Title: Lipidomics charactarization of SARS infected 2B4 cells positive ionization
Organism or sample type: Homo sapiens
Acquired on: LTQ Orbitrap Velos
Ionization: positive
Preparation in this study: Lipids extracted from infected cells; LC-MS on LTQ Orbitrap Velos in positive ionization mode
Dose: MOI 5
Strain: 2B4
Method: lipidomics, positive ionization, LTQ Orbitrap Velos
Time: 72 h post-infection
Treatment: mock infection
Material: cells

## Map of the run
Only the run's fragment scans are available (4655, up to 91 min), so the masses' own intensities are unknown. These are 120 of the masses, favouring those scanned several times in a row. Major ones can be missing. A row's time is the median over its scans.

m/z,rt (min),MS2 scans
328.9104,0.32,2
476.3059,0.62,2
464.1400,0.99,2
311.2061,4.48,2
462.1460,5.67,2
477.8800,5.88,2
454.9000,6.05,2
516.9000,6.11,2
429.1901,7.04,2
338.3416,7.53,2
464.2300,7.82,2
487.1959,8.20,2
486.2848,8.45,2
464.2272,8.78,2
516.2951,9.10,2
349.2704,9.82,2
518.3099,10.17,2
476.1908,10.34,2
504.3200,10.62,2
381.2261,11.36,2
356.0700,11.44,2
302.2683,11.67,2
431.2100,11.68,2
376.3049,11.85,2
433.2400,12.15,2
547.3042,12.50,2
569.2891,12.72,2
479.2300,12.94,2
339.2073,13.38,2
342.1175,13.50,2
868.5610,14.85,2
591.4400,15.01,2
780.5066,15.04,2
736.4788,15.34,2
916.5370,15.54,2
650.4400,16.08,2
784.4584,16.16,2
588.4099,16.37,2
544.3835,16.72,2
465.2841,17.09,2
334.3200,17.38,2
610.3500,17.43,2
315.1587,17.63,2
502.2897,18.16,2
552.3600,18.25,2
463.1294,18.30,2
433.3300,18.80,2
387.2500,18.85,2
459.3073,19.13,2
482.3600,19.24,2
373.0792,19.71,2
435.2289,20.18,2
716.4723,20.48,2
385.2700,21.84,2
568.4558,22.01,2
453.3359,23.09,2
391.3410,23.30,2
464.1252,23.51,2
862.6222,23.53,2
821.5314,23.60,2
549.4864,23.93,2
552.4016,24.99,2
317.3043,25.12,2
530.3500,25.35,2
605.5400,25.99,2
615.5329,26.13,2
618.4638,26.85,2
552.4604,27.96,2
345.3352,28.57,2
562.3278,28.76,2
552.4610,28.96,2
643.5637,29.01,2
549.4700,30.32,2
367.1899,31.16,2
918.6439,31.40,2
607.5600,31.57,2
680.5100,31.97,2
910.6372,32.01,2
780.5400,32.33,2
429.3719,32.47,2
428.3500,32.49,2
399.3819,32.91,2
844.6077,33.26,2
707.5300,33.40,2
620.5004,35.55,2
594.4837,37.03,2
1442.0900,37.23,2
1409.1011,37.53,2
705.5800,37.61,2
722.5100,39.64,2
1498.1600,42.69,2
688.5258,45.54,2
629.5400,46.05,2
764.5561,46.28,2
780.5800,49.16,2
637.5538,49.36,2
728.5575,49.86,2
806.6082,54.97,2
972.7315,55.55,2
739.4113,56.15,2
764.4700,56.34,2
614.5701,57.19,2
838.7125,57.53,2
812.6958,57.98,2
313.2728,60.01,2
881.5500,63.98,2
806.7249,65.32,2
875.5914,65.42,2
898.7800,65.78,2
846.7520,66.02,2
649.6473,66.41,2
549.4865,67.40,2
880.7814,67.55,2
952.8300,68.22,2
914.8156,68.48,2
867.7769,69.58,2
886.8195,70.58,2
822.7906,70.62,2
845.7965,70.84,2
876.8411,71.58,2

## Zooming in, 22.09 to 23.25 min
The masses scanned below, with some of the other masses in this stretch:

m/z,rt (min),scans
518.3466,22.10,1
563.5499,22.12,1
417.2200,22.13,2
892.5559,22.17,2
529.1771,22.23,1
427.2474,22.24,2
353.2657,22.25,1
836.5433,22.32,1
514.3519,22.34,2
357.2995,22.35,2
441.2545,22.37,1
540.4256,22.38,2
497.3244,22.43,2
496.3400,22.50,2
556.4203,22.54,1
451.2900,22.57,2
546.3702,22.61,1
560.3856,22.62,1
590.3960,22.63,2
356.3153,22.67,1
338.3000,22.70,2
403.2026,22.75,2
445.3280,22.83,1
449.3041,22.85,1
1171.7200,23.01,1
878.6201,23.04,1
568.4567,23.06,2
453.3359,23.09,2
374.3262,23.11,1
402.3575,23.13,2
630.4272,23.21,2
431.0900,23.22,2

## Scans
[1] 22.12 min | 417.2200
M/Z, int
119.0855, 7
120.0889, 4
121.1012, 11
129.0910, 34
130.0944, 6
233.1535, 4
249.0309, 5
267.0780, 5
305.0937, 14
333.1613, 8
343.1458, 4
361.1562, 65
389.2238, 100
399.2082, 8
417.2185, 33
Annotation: Low-mass fragments fit 129.0910 C7H13O2+, 121.1012 C9H13+, 119.0855 C9H11+. Ranked ion formulas (unconfirmed): C23H33N2O3S+ 0.47.

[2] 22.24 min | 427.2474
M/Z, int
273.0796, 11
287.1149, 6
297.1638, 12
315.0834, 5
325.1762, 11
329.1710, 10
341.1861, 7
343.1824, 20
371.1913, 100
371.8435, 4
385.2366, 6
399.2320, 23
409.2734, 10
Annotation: The ion is C26H35O5+. This scan alone may not settle the call. Some main peaks are unassigned, so the spectrum may be mixed.

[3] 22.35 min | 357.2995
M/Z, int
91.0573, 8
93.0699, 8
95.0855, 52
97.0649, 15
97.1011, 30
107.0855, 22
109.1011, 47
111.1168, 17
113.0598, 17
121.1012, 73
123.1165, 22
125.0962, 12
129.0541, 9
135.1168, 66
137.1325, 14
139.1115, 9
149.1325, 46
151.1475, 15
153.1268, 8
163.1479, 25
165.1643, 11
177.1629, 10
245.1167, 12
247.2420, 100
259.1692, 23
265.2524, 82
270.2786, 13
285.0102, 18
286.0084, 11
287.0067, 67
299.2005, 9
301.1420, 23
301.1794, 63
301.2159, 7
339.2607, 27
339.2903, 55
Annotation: Fragment formulas: 339.2903 C21H39O3+, 265.2524 C18H33O+, 247.2420 C18H31+, 135.1168 C10H15+, 121.1012 C9H13+, 95.0855 C7H11+. Ion C21H41O4+, likely [M+H]+ of C21H40O4; structure open. Class: Glycerolipids.

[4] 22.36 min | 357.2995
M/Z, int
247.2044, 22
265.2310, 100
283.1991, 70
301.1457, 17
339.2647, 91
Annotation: The ion is C21H41O4+. This scan alone may not settle the call. Some main peaks are unassigned, so the spectrum may be mixed.

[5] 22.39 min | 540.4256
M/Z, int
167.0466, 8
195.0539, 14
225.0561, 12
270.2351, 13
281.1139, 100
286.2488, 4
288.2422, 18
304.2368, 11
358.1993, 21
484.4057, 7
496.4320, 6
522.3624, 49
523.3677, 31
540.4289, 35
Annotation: Tentative composition C31H58NO6+. This scan alone may not settle the call. Some main peaks are unassigned, so the spectrum may be mixed.

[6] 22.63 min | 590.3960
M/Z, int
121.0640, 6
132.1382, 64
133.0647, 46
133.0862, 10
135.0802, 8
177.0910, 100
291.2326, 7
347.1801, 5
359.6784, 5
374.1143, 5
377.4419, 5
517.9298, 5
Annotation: Low-mass fragments fit 133.0862 C6H13O3+, 132.1382 C7H18NO+.

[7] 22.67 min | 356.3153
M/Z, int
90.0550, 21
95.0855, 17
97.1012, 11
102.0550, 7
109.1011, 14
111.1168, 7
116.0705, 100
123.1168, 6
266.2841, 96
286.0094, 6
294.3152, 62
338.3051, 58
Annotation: Ion C21H42NO3+, likely [M+H]+ of C21H41NO3; structure open.

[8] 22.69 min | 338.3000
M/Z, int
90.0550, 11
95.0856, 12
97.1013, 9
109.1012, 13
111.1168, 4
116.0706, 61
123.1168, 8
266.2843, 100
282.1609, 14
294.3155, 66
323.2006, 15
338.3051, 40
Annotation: Low-mass fragments fit 116.0706 C5H10NO2+, 109.1012 C8H13+, 97.1013 C7H13+, 95.0856 C7H11+, 90.0550 C3H8NO2+.

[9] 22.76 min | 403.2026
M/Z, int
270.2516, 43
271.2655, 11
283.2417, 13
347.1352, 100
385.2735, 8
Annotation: Tentative composition C23H32O4P+. This scan alone may not settle the call. Some main peaks are unassigned, so the spectrum may be mixed.

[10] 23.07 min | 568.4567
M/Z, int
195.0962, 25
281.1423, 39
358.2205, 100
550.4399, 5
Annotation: Ranked ion formulas (unconfirmed): C33H62NO6+ 0.43.

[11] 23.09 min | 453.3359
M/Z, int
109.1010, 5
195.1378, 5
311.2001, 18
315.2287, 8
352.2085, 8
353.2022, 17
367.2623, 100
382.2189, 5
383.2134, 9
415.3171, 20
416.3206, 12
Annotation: Assigned ions: 367.2623 C25H35O2+, 311.2001 C21H27O2+, 195.1378 C12H19O2+, 109.1010 C8H13+. Tentative composition C30H45O3+.

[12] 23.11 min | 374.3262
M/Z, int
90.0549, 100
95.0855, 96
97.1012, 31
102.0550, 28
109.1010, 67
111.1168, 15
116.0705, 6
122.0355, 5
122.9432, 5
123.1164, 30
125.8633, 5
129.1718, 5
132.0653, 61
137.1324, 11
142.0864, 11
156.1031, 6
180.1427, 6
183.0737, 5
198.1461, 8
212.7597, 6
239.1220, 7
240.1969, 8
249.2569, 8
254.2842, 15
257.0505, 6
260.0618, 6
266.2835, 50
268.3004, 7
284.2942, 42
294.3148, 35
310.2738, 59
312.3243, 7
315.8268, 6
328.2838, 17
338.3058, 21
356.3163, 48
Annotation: Peaks explained: 310.2738 C19H36NO2+, 266.2835 C18H36N+, 132.0653 C5H10NO3+, 109.1010 C8H13+, 95.0855 C7H11+, 90.0549 C3H8NO2+. The ion is C21H44NO4+. Class: Sphingolipids.

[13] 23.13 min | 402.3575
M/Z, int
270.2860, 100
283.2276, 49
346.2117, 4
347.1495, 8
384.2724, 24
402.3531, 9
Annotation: Tentative composition C23H48NO4+. This scan alone may not settle the call. Some main peaks are unassigned, so the spectrum may be mixed.

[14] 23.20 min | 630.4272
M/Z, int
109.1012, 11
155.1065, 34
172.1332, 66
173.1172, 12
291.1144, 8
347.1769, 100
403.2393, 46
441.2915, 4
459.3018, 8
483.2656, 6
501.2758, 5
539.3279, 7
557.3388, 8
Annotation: Fragment formulas: 347.1769 C20H28O3P+, 172.1332 C9H18NO2+. Tentative composition C37H61NO5P+.

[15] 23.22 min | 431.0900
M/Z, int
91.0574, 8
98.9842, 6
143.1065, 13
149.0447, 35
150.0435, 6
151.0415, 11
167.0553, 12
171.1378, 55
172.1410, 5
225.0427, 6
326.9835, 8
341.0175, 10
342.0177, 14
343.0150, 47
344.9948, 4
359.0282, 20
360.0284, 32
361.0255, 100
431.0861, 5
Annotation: Ranked ion formulas (unconfirmed): C20H19N2O7S+ 0.61. Top candidate: [M+H]+ of C20H18N2O7S. Under C20H19N2O7S+: peaks explained: 167.0553 C5H11O6+, 149.0447 C5H9O5+, 91.0574 C4H11S+.

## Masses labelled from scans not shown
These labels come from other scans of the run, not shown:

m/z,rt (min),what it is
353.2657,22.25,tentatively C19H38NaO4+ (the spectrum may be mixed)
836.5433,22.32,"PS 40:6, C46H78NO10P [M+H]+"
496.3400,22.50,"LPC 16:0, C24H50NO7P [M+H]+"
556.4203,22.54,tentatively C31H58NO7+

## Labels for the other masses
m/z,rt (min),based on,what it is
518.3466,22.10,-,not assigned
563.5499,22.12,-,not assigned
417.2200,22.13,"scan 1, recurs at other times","not assigned (perhaps background, or a peak's tail)"
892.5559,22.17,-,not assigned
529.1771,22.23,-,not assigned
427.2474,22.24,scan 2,probably C26H35O5+ (the spectrum may be mixed)
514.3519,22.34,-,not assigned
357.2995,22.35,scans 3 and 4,probably C21H40O4 [M+H]+
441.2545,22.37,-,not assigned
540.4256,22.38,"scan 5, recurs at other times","tentatively C31H58NO6+ (the spectrum may be mixed) (perhaps background, or a peak's tail)"
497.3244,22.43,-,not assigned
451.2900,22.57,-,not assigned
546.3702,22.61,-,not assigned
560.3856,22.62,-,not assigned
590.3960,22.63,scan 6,not assigned
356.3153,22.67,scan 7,probably C21H41NO3 [M+H]+
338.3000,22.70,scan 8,not assigned
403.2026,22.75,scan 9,tentatively C23H32O4P+ (the spectrum may be mixed)
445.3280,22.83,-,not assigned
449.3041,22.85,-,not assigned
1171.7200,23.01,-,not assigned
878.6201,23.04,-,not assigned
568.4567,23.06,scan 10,not assigned
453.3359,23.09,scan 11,tentatively C30H45O3+
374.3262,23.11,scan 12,C21H44NO4+
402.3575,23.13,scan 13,tentatively C23H48NO4+ (the spectrum may be mixed)
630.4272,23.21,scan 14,tentatively C37H61NO5P+
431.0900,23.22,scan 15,not assigned